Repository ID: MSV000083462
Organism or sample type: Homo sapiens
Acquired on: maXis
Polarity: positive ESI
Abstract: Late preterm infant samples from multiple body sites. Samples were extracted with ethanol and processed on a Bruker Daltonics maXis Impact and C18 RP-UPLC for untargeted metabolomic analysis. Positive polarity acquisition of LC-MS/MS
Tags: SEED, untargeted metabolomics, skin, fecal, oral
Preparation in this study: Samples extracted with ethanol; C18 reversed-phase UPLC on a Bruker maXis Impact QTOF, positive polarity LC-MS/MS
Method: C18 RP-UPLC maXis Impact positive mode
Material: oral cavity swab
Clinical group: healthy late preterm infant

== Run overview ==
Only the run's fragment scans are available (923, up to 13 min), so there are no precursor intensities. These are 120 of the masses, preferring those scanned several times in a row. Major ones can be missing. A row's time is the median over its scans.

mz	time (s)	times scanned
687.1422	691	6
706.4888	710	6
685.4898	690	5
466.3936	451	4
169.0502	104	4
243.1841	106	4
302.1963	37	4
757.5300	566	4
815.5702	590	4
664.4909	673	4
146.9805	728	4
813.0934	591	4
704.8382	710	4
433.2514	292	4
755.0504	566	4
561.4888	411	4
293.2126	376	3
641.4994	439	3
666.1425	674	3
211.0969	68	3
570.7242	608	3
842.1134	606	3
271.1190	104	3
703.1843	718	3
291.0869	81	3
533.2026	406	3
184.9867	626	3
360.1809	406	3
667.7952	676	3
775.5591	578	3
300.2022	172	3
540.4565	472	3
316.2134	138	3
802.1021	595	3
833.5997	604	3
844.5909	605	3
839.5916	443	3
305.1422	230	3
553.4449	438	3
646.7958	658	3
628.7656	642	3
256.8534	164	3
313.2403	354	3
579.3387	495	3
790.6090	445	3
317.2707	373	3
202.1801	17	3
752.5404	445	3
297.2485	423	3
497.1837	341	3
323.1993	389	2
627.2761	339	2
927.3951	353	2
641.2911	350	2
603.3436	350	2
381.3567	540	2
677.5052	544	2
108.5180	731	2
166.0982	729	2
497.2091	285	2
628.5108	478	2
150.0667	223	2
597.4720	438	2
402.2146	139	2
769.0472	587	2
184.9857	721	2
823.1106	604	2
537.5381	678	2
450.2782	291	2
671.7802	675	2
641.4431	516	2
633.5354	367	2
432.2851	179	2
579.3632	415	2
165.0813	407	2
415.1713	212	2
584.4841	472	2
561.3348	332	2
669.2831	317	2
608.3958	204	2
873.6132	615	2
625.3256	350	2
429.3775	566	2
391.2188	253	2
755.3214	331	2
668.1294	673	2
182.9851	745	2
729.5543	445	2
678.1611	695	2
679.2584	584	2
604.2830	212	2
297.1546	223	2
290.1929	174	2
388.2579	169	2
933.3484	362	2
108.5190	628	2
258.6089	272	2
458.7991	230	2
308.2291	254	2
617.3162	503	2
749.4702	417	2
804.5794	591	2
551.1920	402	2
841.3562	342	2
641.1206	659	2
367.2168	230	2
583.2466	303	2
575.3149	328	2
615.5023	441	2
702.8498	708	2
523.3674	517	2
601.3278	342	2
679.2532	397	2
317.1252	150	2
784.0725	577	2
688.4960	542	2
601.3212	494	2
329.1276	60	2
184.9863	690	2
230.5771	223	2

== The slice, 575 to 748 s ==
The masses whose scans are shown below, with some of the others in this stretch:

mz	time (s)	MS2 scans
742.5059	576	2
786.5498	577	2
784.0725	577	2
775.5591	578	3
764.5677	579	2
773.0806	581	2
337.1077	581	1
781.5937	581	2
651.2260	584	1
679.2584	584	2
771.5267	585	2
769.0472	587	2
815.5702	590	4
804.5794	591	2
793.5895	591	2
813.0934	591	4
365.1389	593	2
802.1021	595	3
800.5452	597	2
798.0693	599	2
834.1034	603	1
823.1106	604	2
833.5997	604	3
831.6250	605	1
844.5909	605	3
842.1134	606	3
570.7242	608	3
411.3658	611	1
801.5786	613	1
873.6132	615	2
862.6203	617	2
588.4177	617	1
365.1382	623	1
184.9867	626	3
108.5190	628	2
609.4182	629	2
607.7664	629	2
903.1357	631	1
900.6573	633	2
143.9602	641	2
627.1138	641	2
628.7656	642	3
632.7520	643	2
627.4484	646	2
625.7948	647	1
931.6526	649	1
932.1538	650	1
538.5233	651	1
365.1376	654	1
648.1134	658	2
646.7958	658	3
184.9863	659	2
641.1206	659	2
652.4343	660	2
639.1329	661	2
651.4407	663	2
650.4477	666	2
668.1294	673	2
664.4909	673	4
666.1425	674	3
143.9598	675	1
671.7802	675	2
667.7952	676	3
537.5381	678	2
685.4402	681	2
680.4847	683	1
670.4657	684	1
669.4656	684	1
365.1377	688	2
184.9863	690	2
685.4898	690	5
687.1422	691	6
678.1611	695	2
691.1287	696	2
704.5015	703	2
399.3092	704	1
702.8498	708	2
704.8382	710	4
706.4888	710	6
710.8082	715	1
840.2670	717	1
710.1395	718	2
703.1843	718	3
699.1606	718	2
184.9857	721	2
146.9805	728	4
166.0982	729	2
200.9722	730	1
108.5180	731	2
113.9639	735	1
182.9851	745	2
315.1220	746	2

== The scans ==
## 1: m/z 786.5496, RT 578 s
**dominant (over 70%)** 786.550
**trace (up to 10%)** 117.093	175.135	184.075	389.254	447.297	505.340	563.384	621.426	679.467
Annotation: Best ion formula, uncertain: C44H78NNaO7P+. This ion alone may not settle the call. (p = 0.73).
Peak formulas, by exact mass:
  786.550 = C44H78NNaO7P+ precursor
  175.135 = C9H19O3+
  117.093 = C6H13O2+

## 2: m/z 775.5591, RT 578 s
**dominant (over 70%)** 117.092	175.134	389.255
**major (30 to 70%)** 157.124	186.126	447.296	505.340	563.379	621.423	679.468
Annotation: No confident formula. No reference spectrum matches.

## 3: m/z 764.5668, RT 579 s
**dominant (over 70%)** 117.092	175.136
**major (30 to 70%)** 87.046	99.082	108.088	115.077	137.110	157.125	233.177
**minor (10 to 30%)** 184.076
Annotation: A weak lead: PC O-36:6, C44H78NO7P, [M+H]+. A better scan would help confirm this. (p = 0.61).
Peak formulas, by exact mass:
  233.177 = C12H25O4+
  175.136 = C9H19O3+
  157.125 = C9H17O2+
  117.092 = C6H13O2+
  115.077 = C6H11O2+
  99.082 = C6H11O+
  87.046 = C4H7O2+

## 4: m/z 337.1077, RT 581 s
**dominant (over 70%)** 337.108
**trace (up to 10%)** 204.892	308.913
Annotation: Best ion formula, uncertain: C18H18NaO5+. A better scan would help confirm this.

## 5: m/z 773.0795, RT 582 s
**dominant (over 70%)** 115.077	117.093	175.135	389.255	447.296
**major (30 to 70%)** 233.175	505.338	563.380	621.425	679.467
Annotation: No confident formula. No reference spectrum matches.

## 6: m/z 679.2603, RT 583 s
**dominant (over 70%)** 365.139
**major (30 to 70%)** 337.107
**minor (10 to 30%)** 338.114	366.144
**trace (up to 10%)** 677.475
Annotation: Tentative formulas, best first: C33H43O15+ 0.38. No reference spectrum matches.

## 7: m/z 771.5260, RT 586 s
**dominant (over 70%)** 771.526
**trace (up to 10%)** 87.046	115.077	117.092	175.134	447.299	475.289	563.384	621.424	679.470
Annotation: Low-mass fragments fit 87.046 C4H7O2+. No confident formula. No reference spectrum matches.

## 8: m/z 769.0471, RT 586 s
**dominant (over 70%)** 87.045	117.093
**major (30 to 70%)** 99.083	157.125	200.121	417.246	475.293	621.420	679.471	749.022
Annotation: Low-mass fragments fit 157.125 C9H17O2+, 117.093 C6H13O2+, 99.083 C6H11O+, 87.045 C4H7O2+. No confident formula. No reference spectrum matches.

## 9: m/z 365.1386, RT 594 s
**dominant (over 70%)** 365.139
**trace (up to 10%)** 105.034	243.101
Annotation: Best ion formula, uncertain: C20H22NaO5+. A better scan would help confirm this. (p = 0.86).
Peak formulas, by exact mass:
  365.139 = C20H22NaO5+ precursor
  105.034 = C7H5O+

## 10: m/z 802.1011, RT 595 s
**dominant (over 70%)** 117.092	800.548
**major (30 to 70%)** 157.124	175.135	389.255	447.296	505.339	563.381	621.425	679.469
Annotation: No confident formula. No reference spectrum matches.

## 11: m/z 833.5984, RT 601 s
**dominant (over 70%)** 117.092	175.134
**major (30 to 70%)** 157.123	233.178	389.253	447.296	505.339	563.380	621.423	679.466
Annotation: No confident formula. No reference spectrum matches.

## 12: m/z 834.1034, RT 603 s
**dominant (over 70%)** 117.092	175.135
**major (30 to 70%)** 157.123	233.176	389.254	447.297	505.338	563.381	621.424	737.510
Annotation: No confident formula. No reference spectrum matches.

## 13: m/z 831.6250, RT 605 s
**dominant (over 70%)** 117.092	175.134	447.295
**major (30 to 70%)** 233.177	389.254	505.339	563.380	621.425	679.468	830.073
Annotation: No confident formula. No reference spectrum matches.

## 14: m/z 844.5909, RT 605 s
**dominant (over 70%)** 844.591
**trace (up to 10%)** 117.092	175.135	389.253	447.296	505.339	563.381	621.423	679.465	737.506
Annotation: No confident formula. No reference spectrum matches.

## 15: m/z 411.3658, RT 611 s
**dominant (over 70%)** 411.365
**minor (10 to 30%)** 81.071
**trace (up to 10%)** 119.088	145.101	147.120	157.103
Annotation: Ion formula C29H47O+; adduct and structure open. A better scan would help confirm this. (p = 0.93).
Possible structures for C29H46O [M+H]+ (probability):
  5% CC(=CCC(C)C1CC1C)C1CCC2C3CC=C4CC(O)CCC4(C)C3CCC12C
  4% C=C(C(C)C)C1CC1C(C)C1CCC2C3CC=C4CC(O)CCC4(C)C3CCC12C
  4% 22-Dehydroclerosterol, C=C(C)C(C=CC(C)C1CCC2C3CC=C4CC(O)CCC4(C)C3CCC12C)CC
  3% CC(C)=C1C(C)C1CC(C)C1CCC2C3CC=C4CC(O)CCC4(C)C3CCC12C
  84% other
Peak formulas, by exact mass:
  411.365 = C29H47O+ precursor
  157.103 = C12H13+
  145.101 = C11H13+
  119.088 = C9H11+
  81.071 = C6H9+

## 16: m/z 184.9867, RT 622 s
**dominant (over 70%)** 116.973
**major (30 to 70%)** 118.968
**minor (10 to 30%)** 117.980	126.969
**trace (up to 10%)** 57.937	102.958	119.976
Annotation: Reads as inorganic or metal-containing ion. (p = 0.80)

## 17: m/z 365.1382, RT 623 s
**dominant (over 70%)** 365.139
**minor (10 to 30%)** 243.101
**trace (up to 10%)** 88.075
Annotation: Best ion formula, uncertain: C20H22NaO5+. A better scan would help confirm this. (p = 0.87)

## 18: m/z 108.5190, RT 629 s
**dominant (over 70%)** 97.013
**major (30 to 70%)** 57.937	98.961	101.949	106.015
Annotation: Reads as inorganic or metal-containing ion. A better scan would help confirm this. (p = 0.78)

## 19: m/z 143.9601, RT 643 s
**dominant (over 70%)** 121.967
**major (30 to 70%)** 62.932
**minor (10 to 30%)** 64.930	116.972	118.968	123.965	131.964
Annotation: Reads as inorganic or metal-containing ion. (p = 0.80)

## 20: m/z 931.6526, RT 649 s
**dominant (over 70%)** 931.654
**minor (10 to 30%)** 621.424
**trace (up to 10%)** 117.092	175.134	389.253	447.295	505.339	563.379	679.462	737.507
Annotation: No confident formula. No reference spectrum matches.

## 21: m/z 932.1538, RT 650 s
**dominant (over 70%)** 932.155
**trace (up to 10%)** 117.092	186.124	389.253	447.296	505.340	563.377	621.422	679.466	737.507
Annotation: No confident formula. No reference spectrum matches.

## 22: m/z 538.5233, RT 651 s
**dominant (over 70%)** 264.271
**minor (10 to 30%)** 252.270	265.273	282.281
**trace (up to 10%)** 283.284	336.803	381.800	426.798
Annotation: Ion C34H68NO3+, likely [M+H]+ of C34H67NO3; structure open. (p = 0.84). Likely class: Sphingolipids. A better scan would help confirm this.
Peak formulas, by exact mass:
  282.281 = C18H36NO+
  264.271 = C18H34N+
  252.270 = C17H34N+

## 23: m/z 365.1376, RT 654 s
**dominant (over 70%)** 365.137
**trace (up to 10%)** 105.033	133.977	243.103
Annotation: Best ion formula, uncertain: C20H22NaO5+. A better scan would help confirm this. (p = 0.86)

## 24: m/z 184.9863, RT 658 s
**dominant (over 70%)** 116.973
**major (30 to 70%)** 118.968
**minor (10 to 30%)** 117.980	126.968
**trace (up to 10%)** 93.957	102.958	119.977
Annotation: Reads as inorganic or metal-containing ion. (p = 0.80)

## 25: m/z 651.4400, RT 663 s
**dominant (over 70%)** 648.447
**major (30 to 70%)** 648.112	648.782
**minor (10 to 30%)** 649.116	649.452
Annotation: Best ion formula, uncertain: C35H65NaO7P+. This ion alone may not settle the call. Much of the strong signal is not assigned to this ion.

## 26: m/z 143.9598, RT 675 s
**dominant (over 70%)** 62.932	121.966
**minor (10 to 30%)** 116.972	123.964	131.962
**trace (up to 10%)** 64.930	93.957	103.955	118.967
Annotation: Reads as inorganic or metal-containing ion. (p = 0.80)

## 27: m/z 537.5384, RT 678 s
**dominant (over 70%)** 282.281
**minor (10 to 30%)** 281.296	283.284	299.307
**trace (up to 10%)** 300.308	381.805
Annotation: [M+H]+ of C34H68N2O2; a weak lead is N-[2-(hexadecanoylamino)ethyl]hexadecanamide, CCCCCCCCCCCCCCCC(=O)NCCNC(=O)CCCCCCCCCCCCCCC or something close to it. (p = 0.66). Likely class: Fatty Acyls.
Peak formulas, by exact mass:
  299.307 = C18H39N2O+
  282.281 = C18H36NO+
  281.296 = C18H37N2+

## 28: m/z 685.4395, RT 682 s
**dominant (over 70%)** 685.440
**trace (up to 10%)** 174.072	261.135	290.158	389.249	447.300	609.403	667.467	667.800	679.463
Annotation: Ion formula C42H63NaO4P+; adduct and structure open. This ion alone may not settle the call.

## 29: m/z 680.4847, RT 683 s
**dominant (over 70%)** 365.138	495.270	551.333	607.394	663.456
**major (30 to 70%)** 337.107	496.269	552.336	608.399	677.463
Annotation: Best ion formula, uncertain: C42H67NO4P+. (p = 0.83). Likely class: Organic phosphoric acids and derivatives. A better scan would help confirm this.
Peak formulas, by exact mass:
  663.456 = C42H64O4P+ loss of NH3
  607.394 = C38H56O4P+ loss of C4H11N
  551.333 = C34H48O4P+ loss of C8H19N
  496.269 = C29H39NO4P+ loss of C13H28
  495.270 = C30H40O4P+ loss of C12H27N

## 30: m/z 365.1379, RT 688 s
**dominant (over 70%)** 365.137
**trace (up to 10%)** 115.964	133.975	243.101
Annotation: Best ion formula, uncertain: C20H22NaO5+. A better scan would help confirm this.

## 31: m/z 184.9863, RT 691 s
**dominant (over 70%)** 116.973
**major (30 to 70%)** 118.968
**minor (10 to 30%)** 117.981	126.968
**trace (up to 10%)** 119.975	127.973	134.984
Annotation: Reads as inorganic or metal-containing ion. (p = 0.80)

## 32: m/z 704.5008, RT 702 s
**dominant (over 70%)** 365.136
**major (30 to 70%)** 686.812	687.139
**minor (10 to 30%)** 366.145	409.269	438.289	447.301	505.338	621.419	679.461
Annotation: No confident formula. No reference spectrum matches.

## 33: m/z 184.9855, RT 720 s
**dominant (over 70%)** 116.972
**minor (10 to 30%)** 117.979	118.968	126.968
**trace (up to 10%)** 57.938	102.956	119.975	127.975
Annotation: Reads as inorganic or metal-containing ion. (p = 0.80)

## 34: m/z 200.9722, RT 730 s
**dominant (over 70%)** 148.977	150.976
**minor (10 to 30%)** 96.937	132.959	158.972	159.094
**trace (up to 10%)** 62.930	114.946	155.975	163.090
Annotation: Reads as inorganic or metal-containing ion. (p = 0.80)

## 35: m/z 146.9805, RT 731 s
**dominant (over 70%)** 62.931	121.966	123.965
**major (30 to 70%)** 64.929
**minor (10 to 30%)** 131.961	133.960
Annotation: Reads as inorganic or metal-containing ion. (p = 0.80)

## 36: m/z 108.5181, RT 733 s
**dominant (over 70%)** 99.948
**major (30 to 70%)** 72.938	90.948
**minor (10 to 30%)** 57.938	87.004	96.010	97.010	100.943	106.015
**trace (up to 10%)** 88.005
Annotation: Reads as inorganic or metal-containing ion. A better scan would help confirm this. (p = 0.78)

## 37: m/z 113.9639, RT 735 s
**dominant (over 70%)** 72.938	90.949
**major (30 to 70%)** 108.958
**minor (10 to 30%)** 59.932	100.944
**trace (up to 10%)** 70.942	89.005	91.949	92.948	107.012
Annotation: Reads as inorganic or metal-containing ion. (p = 0.80)

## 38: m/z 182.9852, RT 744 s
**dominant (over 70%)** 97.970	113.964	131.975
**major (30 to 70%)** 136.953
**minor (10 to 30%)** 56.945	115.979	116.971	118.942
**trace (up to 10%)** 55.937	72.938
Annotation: Reads as inorganic or metal-containing ion. (p = 0.80)

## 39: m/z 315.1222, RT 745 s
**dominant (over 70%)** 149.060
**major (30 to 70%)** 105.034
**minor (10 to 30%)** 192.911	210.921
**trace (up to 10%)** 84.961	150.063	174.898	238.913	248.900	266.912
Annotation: Likely Diethylene glycol dibenzoate, O=C(OCCOCCOC(=O)c1ccccc1)c1ccccc1 (C18H18O5, [M+H]+). A better scan would help confirm this. (p = 0.72).
Possible structures for C18H18O5 [M+H]+ (probability):
  72% Diethylene glycol dibenzoate, O=C(OCCOCCOC(=O)c1ccccc1)c1ccccc1
  28% other
Peak formulas, by exact mass:
  149.060 = C9H9O2+ (piece *CCOC(=O)c1ccccc1)
  105.034 = C7H5O+ benzoyl

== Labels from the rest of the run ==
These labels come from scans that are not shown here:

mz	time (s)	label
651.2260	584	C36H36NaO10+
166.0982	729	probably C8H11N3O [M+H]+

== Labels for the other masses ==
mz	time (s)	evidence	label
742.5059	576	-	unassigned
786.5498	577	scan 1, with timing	probably [M+Na]+ of the molecule that gives 764.5677 (tentatively PC O-36:6)
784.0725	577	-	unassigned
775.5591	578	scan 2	unassigned
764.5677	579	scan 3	tentatively PC O-36:6, C44H78NO7P [M+H]+
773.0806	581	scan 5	unassigned
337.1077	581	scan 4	tentatively C18H18NaO5+
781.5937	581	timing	probably [M+NH4]+ of the molecule that gives 764.5677 (tentatively PC O-36:6)
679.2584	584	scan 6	unassigned
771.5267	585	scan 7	unassigned
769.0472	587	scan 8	unassigned
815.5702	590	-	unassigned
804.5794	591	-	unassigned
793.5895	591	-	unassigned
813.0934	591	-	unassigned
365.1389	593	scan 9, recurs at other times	tentatively C20H22NaO5+ (perhaps background, or a peak's tail)
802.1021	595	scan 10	unassigned
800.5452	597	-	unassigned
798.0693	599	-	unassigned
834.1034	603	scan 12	unassigned
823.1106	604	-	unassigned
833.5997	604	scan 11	unassigned
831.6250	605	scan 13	unassigned
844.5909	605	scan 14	unassigned
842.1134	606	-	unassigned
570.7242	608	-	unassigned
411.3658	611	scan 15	probably C29H47O+
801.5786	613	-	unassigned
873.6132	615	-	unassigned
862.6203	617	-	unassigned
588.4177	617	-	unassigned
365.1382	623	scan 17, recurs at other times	tentatively C20H22NaO5+ (perhaps background, or a peak's tail)
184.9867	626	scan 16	probably an inorganic or metal-containing ion
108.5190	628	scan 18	probably an inorganic or metal-containing ion
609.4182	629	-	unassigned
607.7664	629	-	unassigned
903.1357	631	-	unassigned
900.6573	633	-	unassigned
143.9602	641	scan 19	probably an inorganic or metal-containing ion
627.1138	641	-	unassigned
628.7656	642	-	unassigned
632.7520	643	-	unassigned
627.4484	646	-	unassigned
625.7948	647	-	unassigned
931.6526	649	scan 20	unassigned
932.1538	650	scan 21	unassigned
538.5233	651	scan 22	probably C34H67NO3 [M+H]+
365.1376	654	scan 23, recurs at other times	tentatively C20H22NaO5+ (perhaps background, or a peak's tail)
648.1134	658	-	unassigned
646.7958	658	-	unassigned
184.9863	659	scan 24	probably an inorganic or metal-containing ion
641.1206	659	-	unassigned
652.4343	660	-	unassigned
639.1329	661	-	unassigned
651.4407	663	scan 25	tentatively C35H65NaO7P+ (the spectrum may be mixed)
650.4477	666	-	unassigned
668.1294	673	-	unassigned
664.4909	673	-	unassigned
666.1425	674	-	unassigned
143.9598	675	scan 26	probably an inorganic or metal-containing ion
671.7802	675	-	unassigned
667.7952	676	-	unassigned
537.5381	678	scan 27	tentatively N-[2-(hexadecanoylamino)ethyl]hexadecanamide or an isomer, C34H68N2O2 [M+H]+, usually a lab contaminant
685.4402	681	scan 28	probably C42H63NaO4P+
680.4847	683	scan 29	tentatively C42H67NO4P+
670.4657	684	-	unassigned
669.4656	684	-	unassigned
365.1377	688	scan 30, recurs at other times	tentatively C20H22NaO5+ (perhaps background, or a peak's tail)
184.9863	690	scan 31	probably an inorganic or metal-containing ion
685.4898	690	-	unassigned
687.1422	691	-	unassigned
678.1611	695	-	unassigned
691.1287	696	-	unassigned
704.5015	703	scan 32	unassigned
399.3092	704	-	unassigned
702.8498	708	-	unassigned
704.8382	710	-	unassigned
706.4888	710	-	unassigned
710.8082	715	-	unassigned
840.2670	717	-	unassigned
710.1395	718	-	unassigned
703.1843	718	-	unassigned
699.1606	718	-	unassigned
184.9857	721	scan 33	probably an inorganic or metal-containing ion
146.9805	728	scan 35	probably an inorganic or metal-containing ion
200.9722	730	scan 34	probably an inorganic or metal-containing ion
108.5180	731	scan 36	probably an inorganic or metal-containing ion
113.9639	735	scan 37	probably an inorganic or metal-containing ion
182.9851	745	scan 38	probably an inorganic or metal-containing ion
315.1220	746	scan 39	likely Diethylene glycol dibenzoate, C18H18O5 [M+H]+, usually a lab contaminant

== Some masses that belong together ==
- At 579 s, 3 masses probably come from one molecule, tentatively PC O-36:6 (C44H78NO7P): 764.5677 [M+H]+, 786.5498 [M+Na]+ and 781.5937 [M+NH4]+.